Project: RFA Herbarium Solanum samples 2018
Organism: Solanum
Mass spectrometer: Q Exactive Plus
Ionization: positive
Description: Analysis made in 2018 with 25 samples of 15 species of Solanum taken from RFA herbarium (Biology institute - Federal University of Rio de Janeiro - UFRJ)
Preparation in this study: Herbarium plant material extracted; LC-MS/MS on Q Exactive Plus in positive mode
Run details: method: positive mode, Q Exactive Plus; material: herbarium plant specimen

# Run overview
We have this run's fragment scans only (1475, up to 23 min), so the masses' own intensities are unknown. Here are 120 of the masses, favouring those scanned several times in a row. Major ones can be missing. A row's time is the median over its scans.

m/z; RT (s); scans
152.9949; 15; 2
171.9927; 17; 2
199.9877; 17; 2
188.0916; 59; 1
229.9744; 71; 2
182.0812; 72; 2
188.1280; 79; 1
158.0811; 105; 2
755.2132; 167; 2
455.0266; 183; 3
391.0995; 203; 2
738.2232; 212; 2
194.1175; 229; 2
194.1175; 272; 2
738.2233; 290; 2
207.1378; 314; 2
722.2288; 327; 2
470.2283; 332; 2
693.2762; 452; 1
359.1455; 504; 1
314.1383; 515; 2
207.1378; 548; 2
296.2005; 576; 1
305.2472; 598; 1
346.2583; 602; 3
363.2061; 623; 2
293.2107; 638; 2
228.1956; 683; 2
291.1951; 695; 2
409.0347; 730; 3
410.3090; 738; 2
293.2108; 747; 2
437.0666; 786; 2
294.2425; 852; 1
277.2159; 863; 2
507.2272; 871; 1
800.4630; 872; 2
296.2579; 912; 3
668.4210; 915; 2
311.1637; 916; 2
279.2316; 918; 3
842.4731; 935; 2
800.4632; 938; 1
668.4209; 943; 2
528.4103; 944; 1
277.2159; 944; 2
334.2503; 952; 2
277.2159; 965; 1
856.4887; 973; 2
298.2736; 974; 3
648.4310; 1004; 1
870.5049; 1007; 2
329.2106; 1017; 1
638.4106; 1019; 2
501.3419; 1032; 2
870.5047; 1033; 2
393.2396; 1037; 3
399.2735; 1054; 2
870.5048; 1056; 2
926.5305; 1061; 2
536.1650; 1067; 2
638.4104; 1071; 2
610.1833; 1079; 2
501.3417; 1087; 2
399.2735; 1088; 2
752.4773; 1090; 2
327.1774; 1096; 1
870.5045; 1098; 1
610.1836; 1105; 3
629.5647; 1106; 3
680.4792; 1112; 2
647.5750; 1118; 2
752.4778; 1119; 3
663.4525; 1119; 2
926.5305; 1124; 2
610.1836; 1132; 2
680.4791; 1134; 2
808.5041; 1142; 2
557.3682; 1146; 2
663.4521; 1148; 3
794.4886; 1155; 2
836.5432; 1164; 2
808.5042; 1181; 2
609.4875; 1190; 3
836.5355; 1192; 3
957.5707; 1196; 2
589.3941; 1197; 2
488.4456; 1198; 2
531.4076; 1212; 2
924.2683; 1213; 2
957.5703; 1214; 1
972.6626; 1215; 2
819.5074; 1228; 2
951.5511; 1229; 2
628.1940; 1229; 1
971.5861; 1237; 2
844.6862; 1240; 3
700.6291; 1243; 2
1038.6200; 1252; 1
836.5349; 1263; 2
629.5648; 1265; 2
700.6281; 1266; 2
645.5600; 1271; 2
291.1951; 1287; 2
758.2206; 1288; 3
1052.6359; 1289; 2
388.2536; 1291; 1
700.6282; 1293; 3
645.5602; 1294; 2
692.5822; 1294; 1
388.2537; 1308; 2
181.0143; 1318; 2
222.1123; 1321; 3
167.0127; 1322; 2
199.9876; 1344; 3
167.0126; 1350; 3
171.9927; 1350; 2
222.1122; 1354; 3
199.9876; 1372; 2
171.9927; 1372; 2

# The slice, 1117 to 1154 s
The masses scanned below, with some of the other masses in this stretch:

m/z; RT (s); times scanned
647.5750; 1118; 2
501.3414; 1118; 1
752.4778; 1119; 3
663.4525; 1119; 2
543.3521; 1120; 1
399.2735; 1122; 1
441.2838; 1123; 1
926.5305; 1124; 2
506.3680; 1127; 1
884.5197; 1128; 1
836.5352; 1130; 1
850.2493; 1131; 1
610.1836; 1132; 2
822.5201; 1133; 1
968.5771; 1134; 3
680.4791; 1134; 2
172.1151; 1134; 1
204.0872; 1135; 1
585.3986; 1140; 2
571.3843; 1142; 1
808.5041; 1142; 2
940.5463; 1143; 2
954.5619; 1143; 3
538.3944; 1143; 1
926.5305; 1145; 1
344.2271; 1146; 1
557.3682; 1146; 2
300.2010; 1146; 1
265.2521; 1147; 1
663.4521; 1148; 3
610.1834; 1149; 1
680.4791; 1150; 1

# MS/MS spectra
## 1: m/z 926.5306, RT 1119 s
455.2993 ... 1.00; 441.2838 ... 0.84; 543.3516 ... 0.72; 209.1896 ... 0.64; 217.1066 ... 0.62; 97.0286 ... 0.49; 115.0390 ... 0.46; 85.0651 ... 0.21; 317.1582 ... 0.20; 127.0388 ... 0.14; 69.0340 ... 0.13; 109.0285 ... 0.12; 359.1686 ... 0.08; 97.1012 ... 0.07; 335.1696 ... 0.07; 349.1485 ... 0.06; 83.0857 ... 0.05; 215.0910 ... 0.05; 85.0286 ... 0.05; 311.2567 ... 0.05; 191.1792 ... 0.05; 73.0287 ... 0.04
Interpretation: Likely formula C44H76O19 ([M+NH4]+, ion C44H80NO19+). Confidence 0.94.
Peak formulas, by exact mass:
  69.0340 C4H5O+
  73.0287 C3H5O2+
  83.0857 C6H11+
  85.0286 C4H5O2+
  85.0651 C5H9O+
  97.0286 C5H5O2+
  97.1012 C7H13+
  109.0285 C6H5O2+
  115.0390 C5H7O3+
  127.0388 C6H7O3+
  191.1792 C14H23+
  209.1896 C14H25O+
  215.0910 C10H15O5+
  217.1066 C10H17O5+
  335.1696 C15H27O8+
  349.1485 C15H25O9+
  441.2838 C24H41O7+
  455.2993 C25H43O7+
  543.3516 C29H51O9+

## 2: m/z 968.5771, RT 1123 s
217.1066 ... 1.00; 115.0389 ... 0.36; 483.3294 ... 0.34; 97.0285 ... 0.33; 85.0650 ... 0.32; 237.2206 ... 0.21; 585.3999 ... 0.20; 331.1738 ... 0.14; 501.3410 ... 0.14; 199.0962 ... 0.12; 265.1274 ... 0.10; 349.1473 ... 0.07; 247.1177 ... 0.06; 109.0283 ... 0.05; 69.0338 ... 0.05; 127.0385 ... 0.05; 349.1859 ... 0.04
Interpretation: Likely formula C47H82O19 ([M+NH4]+, ion C47H86NO19+). Confidence 0.72.
Peak formulas, by exact mass:
  69.0338 C4H5O+
  85.0650 C5H9O+
  97.0285 C5H5O2+
  109.0283 C6H5O2+
  115.0389 C5H7O3+
  127.0385 C6H7O3+
  199.0962 C10H15O4+
  217.1066 C10H17O5+
  237.2206 C16H29O+
  247.1177 C11H19O6+
  265.1274 C11H21O7+
  349.1859 C16H29O8+
  501.3410 C27H49O8+
  585.3999 C32H57O9+

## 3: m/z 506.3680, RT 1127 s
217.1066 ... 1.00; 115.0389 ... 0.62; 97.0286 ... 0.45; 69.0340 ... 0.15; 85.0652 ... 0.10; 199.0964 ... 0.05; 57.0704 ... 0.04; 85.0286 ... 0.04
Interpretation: Tentative composition C26H52NO8+. Confidence 0.69.
Peak formulas, by exact mass:
  57.0704 C4H9+
  69.0340 C4H5O+
  85.0286 C4H5O2+
  85.0652 C5H9O+
  97.0286 C5H5O2+
  115.0389 C5H7O3+
  199.0964 C10H15O4+
  217.1066 C10H17O5+

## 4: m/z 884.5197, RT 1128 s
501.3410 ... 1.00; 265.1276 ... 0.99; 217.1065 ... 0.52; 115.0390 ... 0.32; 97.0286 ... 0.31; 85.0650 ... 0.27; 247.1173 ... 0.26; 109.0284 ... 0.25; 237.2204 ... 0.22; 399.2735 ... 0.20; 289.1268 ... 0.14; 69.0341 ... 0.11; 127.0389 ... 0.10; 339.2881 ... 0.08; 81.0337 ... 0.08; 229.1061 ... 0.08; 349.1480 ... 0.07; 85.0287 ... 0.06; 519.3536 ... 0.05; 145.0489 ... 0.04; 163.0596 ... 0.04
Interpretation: Likely formula C42H74O18 ([M+NH4]+, ion C42H78NO18+). Confidence 0.93.
Peak formulas, by exact mass:
  69.0341 C4H5O+
  81.0337 C5H5O+
  85.0287 C4H5O2+
  85.0650 C5H9O+
  97.0286 C5H5O2+
  109.0284 C6H5O2+
  115.0390 C5H7O3+
  127.0389 C6H7O3+
  145.0489 C6H9O4+
  163.0596 C6H11O5+
  217.1065 C10H17O5+
  229.1061 C11H17O5+
  237.2204 C16H29O+
  247.1173 C11H19O6+
  265.1276 C11H21O7+
  339.2881 C21H39O3+
  349.1480 C15H25O9+
  399.2735 C22H39O6+
  501.3410 C27H49O8+
  519.3536 C27H51O9+

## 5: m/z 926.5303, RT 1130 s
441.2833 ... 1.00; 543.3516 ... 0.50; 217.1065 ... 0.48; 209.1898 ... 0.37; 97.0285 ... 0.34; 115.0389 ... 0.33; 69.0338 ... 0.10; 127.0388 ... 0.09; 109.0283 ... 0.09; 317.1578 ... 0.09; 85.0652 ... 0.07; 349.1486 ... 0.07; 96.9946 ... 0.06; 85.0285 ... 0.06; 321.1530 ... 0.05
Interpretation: Likely formula C44H76O19 ([M+NH4]+, ion C44H80NO19+). Confidence 0.93.
Peak formulas, by exact mass:
  69.0338 C4H5O+
  85.0285 C4H5O2+
  85.0652 C5H9O+
  97.0285 C5H5O2+
  109.0283 C6H5O2+
  115.0389 C5H7O3+
  127.0388 C6H7O3+
  209.1898 C14H25O+
  217.1065 C10H17O5+
  349.1486 C15H25O9+
  441.2833 C24H41O7+
  543.3516 C29H51O9+

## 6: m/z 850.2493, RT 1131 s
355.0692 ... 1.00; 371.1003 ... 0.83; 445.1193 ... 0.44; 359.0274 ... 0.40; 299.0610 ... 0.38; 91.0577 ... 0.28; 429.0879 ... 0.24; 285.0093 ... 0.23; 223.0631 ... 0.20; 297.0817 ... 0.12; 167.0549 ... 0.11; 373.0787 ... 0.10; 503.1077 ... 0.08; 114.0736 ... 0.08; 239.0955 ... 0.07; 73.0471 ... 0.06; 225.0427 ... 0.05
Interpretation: Likely siloxane background ion. Confidence 0.95.

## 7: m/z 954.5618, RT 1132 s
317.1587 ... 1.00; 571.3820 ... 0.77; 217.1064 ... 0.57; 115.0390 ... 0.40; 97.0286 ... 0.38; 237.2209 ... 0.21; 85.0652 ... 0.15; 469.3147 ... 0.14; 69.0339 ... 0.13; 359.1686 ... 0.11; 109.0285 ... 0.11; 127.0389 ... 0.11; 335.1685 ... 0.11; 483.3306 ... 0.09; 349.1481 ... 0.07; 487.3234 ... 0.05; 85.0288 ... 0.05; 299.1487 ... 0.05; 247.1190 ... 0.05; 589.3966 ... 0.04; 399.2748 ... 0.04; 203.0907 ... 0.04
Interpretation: Likely formula C46H80O19 ([M+NH4]+, ion C46H84NO19+). Confidence 0.89.
Peak formulas, by exact mass:
  69.0339 C4H5O+
  85.0288 C4H5O2+
  85.0652 C5H9O+
  97.0286 C5H5O2+
  109.0285 C6H5O2+
  115.0390 C5H7O3+
  127.0389 C6H7O3+
  203.0907 C9H15O5+
  217.1064 C10H17O5+
  237.2209 C16H29O+
  299.1487 C15H23O6+
  317.1587 C15H25O7+
  349.1481 C15H25O9+
  399.2748 C22H39O6+
  469.3147 C26H45O7+
  483.3306 C27H47O7+
  571.3820 C31H55O9+

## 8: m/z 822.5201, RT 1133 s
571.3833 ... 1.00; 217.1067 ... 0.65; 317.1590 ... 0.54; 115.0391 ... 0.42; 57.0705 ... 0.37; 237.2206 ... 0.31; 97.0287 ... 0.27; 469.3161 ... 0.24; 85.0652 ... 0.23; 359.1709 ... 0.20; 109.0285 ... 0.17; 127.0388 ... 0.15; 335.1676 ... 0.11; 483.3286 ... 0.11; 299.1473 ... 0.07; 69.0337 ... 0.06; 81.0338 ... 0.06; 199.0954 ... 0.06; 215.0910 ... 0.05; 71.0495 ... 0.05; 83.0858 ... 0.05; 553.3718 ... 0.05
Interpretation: Likely formula C41H72O15 ([M+NH4]+, ion C41H76NO15+). Confidence 0.96.
Peak formulas, by exact mass:
  57.0705 C4H9+
  69.0337 C4H5O+
  71.0495 C4H7O+
  81.0338 C5H5O+
  83.0858 C6H11+
  85.0652 C5H9O+
  97.0287 C5H5O2+
  109.0285 C6H5O2+
  115.0391 C5H7O3+
  127.0388 C6H7O3+
  199.0954 C10H15O4+
  215.0910 C10H15O5+
  217.1067 C10H17O5+
  237.2206 C16H29O+
  317.1590 C15H25O7+
  335.1676 C25H21N+•
  469.3161 C26H45O7+
  553.3718 C31H53O8+
  571.3833 C31H55O9+

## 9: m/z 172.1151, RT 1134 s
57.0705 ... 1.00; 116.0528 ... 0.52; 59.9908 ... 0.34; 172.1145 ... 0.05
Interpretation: Likely formula C9H17NS ([M+H]+, ion C9H18NS+). Confidence 0.96.
Structure candidates for C9H17NS [M+H]+, most likely first:
  1-isothiocyanato-2,4,4-trimethylpentane, CC(CN=C=S)CC(C)(C)C: 0.14
  CC(C)CCCCCN=C=S (in silico): 0.07
  1-isothiocyanatooctane, CCCCCCCCN=C=S: 0.05
  other: 0.74
Peak formulas, by exact mass:
  57.0705 C4H9+
  59.9908 CH2NS+
  116.0528 C5H10NS+ (C4H8 lost)
  172.1145 C9H18NS+ precursor

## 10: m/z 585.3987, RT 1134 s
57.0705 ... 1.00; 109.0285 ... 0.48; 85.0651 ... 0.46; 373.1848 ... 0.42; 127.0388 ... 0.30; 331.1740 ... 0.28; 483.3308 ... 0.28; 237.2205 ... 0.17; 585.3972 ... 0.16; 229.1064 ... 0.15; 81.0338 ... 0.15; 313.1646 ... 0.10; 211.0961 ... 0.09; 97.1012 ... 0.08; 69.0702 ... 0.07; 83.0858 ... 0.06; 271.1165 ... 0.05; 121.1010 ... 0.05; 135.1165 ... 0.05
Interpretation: The ion is C32H57O9+. Confidence 0.96. Likely class: Saccharolipids.
Peak formulas, by exact mass:
  57.0705 C4H9+
  69.0702 C5H9+
  81.0338 C5H5O+
  83.0858 C6H11+
  85.0651 C5H9O+
  97.1012 C7H13+
  109.0285 C6H5O2+
  121.1010 C9H13+
  127.0388 C6H7O3+
  135.1165 C10H15+
  211.0961 C11H15O4+
  229.1064 C11H17O5+
  237.2205 C16H29O+
  271.1165 C13H19O6+
  313.1646 C16H25O6+
  331.1740 C16H27O7+
  373.1848 C18H29O8+
  483.3308 C27H47O7+
  585.3972 C32H57O9+ precursor

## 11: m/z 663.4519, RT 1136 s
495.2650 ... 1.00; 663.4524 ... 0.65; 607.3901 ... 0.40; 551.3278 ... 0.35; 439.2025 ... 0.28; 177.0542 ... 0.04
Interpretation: [M+H]+ of Tris(2,4-di-tert-butylphenyl)phosphate (C42H63O4P); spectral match. CC(C)(C)c1cc(C(C)(C)C)ccc1OP(=O)(Oc1ccc(C(C)(C)C)cc1C(C)(C)C)Oc1ccc(C(C)(C)C)cc1C(C)(C)C. Belongs to Organic acids and derivatives / Organic phosphoric acids and derivatives.
Peak formulas, by exact mass:
  439.2025 C26H32O4P+
  495.2650 C30H40O4P+
  551.3278 C34H48O4P+
  607.3901 C38H56O4P+ (C4H8 lost)
  663.4524 C42H64O4P+ precursor

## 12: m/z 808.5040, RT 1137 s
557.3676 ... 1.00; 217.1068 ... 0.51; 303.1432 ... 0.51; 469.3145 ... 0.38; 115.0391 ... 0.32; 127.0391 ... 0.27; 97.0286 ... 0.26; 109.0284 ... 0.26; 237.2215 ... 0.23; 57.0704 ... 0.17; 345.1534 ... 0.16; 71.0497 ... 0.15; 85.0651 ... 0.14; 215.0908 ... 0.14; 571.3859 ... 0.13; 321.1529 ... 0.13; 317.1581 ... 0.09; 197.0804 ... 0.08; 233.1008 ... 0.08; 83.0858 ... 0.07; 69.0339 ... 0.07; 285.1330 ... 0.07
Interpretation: Likely formula C40H70O15 ([M+NH4]+, ion C40H74NO15+). Confidence 0.84.
Peak formulas, by exact mass:
  57.0704 C4H9+
  69.0339 C4H5O+
  71.0497 C4H7O+
  83.0858 C6H11+
  85.0651 C5H9O+
  97.0286 C5H5O2+
  109.0284 C6H5O2+
  115.0391 C5H7O3+
  127.0391 C6H7O3+
  197.0804 C10H13O4+
  215.0908 C10H15O5+
  217.1068 C10H17O5+
  233.1008 C10H17O6+
  237.2215 C16H29O+
  285.1330 C14H21O6+
  303.1432 C14H23O7+
  345.1534 C16H25O8+
  469.3145 C26H45O7+
  557.3676 C30H53O9+

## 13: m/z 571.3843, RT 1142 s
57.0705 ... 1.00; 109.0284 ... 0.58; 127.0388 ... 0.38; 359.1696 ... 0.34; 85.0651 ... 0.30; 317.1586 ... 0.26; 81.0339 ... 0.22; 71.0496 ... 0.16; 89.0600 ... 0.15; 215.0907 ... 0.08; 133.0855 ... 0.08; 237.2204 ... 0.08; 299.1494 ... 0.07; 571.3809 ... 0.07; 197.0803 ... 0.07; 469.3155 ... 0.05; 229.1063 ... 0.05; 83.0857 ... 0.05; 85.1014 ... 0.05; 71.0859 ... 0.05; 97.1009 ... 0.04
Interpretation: Tentative composition C31H55O9+. Confidence 0.74.
Peak formulas, by exact mass:
  57.0705 C4H9+
  71.0496 C4H7O+
  71.0859 C5H11+
  81.0339 C5H5O+
  83.0857 C6H11+
  85.0651 C5H9O+
  85.1014 C6H13+
  97.1009 C7H13+
  109.0284 C6H5O2+
  127.0388 C6H7O3+
  197.0803 C10H13O4+
  215.0907 C10H15O5+
  229.1063 C11H17O5+
  237.2204 C16H29O+
  299.1494 C15H23O6+
  317.1586 C15H25O7+
  359.1696 C17H27O8+
  469.3155 C26H45O7+
  571.3809 C31H55O9+ precursor

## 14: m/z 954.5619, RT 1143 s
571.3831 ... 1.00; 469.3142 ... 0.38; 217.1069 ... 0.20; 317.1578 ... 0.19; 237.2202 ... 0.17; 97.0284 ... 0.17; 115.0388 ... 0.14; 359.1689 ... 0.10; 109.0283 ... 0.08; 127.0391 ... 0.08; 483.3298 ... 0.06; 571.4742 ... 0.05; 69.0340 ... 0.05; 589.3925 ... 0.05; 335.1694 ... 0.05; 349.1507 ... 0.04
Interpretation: Likely formula C46H80O19 ([M+NH4]+, ion C46H84NO19+). Confidence 0.90.
Peak formulas, by exact mass:
  69.0340 C4H5O+
  97.0284 C5H5O2+
  109.0283 C6H5O2+
  115.0388 C5H7O3+
  127.0391 C6H7O3+
  217.1069 C10H17O5+
  237.2202 C16H29O+
  335.1694 C15H27O8+
  359.1689 C17H27O8+
  469.3142 C26H45O7+
  483.3298 C27H47O7+
  571.3831 C31H55O9+
  589.3925 C31H57O10+

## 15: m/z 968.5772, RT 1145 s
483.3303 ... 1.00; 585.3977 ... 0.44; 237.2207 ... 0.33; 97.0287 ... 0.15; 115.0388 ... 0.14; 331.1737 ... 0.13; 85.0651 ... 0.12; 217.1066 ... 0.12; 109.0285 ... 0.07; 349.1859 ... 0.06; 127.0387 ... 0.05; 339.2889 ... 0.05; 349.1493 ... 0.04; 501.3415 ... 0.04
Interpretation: Likely formula C47H82O19 ([M+NH4]+, ion C47H86NO19+). Confidence 0.74.
Peak formulas, by exact mass:
  85.0651 C5H9O+
  97.0287 C5H5O2+
  109.0285 C6H5O2+
  115.0388 C5H7O3+
  127.0387 C6H7O3+
  217.1066 C10H17O5+
  237.2207 C16H29O+
  339.2889 C21H39O3+
  349.1493 C15H25O9+
  349.1859 C16H29O8+
  483.3303 C27H47O7+
  501.3415 C27H49O8+
  585.3977 C32H57O9+

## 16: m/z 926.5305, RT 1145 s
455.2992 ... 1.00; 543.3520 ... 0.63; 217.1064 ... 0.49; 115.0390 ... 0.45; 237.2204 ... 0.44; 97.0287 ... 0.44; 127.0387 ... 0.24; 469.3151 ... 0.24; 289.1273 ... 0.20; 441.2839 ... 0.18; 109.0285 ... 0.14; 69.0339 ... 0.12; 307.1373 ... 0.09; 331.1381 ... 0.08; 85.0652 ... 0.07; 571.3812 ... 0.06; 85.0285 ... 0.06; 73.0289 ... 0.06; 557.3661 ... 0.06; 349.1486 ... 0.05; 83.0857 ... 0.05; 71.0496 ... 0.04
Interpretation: Likely formula C44H76O19 ([M+NH4]+, ion C44H80NO19+). Confidence 0.91.
Peak formulas, by exact mass:
  69.0339 C4H5O+
  71.0496 C4H7O+
  73.0289 C3H5O2+
  83.0857 C6H11+
  85.0285 C4H5O2+
  85.0652 C5H9O+
  97.0287 C5H5O2+
  109.0285 C6H5O2+
  115.0390 C5H7O3+
  127.0387 C6H7O3+
  217.1064 C10H17O5+
  237.2204 C16H29O+
  289.1273 C13H21O7+
  331.1381 C15H23O8+
  349.1486 C15H25O9+
  441.2839 C24H41O7+
  455.2992 C25H43O7+
  469.3151 C26H45O7+
  543.3520 C29H51O9+

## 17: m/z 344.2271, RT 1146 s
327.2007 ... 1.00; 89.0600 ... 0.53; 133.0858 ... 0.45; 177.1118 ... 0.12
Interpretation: heptaethylene glycol, OCCOCCOCCOCCOCCOCCOCCO; C14H30O8, [M+NH4]+. No standard was run. Confidence 0.95. Likely class: Organooxygen compounds.
Structure candidates for C14H30O8 [M+NH4]+, most likely first:
  heptaethylene glycol, OCCOCCOCCOCCOCCOCCOCCO: 0.95
  other: 0.05
Peak formulas, by exact mass:
  89.0600 C4H9O2+ from *CCOCCO
  133.0858 C6H13O3+ from *CCOCCOCCO
  177.1118 C8H17O4+ from *CCOCCOCCOCCO
  327.2007 C14H31O8+ (NH3 lost)

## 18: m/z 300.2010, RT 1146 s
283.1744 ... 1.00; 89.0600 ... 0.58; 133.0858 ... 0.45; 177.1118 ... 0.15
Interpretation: Hexaethylene glycol, OCCOCCOCCOCCOCCOCCO; C12H26O7, [M+NH4]+. No standard was run. Confidence 0.94. Likely class: Organooxygen compounds.
Structure candidates for C12H26O7 [M+NH4]+, most likely first:
  Hexaethylene glycol, OCCOCCOCCOCCOCCOCCO: 0.94
  other: 0.06
Peak formulas, by exact mass:
  89.0600 C4H9O2+ from *CCOCCO
  133.0858 C6H13O3+ from *CCOCCOCCO
  283.1744 C12H27O7+ (NH3 lost)

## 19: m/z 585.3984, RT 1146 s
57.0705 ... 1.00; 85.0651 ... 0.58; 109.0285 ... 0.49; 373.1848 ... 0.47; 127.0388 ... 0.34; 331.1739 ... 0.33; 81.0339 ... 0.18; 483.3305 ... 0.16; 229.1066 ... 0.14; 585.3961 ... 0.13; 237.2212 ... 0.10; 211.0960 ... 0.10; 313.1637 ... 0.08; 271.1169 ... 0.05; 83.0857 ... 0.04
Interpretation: The ion is C32H57O9+. Confidence 0.96. Likely class: Saccharolipids.
Peak formulas, by exact mass:
  57.0705 C4H9+
  81.0339 C5H5O+
  83.0857 C6H11+
  85.0651 C5H9O+
  109.0285 C6H5O2+
  127.0388 C6H7O3+
  211.0960 C11H15O4+
  229.1066 C11H17O5+
  237.2212 C16H29O+
  271.1169 C13H19O6+
  313.1637 C16H25O6+
  331.1739 C16H27O7+
  373.1848 C18H29O8+
  483.3305 C27H47O7+
  585.3961 C32H57O9+ precursor

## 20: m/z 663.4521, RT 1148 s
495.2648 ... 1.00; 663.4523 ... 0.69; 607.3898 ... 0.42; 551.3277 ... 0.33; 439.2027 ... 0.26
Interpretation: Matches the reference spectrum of Tris(2,4-di-tert-butylphenyl)phosphate. Formula C42H63O4P, ion [M+H]+, structure CC(C)(C)c1ccc(OP(=O)(Oc2ccc(C(C)(C)C)cc2C(C)(C)C)Oc2ccc(C(C)(C)C)cc2C(C)(C)C)c(C(C)(C)C)c1. Class: Organic phosphoric acids and derivatives.
Peak formulas, by exact mass:
  439.2027 C26H32O4P+
  495.2648 C30H40O4P+
  551.3277 C34H48O4P+
  607.3898 C38H56O4P+ (C4H8 lost)
  663.4523 C42H64O4P+ precursor

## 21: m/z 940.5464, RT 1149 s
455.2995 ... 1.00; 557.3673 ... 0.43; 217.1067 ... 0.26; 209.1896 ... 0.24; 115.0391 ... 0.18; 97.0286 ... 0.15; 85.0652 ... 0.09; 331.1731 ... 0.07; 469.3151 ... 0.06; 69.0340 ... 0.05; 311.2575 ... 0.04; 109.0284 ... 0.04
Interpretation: Likely formula C45H78O19 ([M+NH4]+, ion C45H82NO19+). Confidence 0.80.
Peak formulas, by exact mass:
  69.0340 C4H5O+
  85.0652 C5H9O+
  97.0286 C5H5O2+
  109.0284 C6H5O2+
  115.0391 C5H7O3+
  209.1896 C14H25O+
  217.1067 C10H17O5+
  311.2575 C19H35O3+
  455.2995 C25H43O7+
  469.3151 C26H45O7+
  557.3673 C30H53O9+

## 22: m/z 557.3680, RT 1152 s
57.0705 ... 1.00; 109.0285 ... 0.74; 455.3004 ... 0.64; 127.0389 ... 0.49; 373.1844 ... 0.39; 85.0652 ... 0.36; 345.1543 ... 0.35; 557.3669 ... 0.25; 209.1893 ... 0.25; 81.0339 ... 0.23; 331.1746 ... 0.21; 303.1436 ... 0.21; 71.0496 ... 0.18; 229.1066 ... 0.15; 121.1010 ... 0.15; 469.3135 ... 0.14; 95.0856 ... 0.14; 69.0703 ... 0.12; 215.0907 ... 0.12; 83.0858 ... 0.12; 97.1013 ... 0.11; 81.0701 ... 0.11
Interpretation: Tentative composition C30H53O9+. Confidence 0.89.
Peak formulas, by exact mass:
  57.0705 C4H9+
  69.0703 C5H9+
  71.0496 C4H7O+
  81.0339 C5H5O+
  81.0701 C6H9+
  83.0858 C6H11+
  85.0652 C5H9O+
  95.0856 C7H11+
  97.1013 C7H13+
  109.0285 C6H5O2+
  121.1010 C9H13+
  127.0389 C6H7O3+
  209.1893 C14H25O+
  215.0907 C10H15O5+
  229.1066 C11H17O5+
  303.1436 C14H23O7+
  331.1746 C16H27O7+
  345.1543 C16H25O8+
  373.1844 C18H29O8+
  455.3004 C25H43O7+
  557.3669 C30H53O9+ precursor

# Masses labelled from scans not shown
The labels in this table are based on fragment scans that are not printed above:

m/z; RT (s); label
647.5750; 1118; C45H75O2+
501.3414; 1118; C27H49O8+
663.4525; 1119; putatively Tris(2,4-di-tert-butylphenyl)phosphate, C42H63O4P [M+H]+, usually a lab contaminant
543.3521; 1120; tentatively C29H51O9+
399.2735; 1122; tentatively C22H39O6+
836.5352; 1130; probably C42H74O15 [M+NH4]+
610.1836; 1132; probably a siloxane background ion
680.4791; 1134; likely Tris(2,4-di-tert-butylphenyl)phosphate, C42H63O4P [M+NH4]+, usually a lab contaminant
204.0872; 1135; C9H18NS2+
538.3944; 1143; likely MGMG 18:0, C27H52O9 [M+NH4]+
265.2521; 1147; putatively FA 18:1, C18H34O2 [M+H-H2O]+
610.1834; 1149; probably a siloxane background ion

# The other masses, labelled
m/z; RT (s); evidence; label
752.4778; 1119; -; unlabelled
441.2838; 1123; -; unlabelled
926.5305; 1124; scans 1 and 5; probably C44H76O19 [M+NH4]+
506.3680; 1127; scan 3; tentatively C26H52NO8+
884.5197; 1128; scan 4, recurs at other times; probably C42H74O18 [M+NH4]+ (perhaps background, or a peak's tail)
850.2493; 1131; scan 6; probably a siloxane background ion
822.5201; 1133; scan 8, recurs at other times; probably C41H72O15 [M+NH4]+ (perhaps background, or a peak's tail)
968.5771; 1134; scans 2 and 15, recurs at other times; probably C47H82O19 [M+NH4]+ (perhaps background, or a peak's tail)
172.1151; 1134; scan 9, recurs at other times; probably C9H17NS [M+H]+ (perhaps background, or a peak's tail)
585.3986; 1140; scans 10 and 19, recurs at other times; C32H57O9+ (perhaps background, or a peak's tail)
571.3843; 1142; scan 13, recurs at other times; tentatively C31H55O9+ (perhaps background, or a peak's tail)
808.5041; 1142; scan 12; probably C40H70O15 [M+NH4]+
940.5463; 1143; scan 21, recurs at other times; probably C45H78O19 [M+NH4]+ (perhaps background, or a peak's tail)
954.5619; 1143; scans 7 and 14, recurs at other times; probably C46H80O19 [M+NH4]+ (perhaps background, or a peak's tail)
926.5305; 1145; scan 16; probably C44H76O19 [M+NH4]+
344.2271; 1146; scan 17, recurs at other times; heptaethylene glycol, C14H30O8 [M+NH4]+, usually a lab contaminant (perhaps background, or a peak's tail)
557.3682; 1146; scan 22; tentatively C30H53O9+
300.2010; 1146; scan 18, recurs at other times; Hexaethylene glycol, C12H26O7 [M+NH4]+, usually a lab contaminant (perhaps background, or a peak's tail)
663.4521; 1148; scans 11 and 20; putatively Tris(2,4-di-tert-butylphenyl)phosphate, C42H63O4P [M+H]+, usually a lab contaminant
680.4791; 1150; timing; probably [M+NH4]+ of the molecule that gives 663.4521 (putatively Tris(2,4-di-tert-butylphenyl)phosphate), usually a lab contaminant

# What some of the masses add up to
- At 1148 s, 2 masses probably come from one molecule, putatively Tris(2,4-di-tert-butylphenyl)phosphate (C42H63O4P), usually a lab contaminant: 663.4521 [M+H]+ and 680.4791 [M+NH4]+.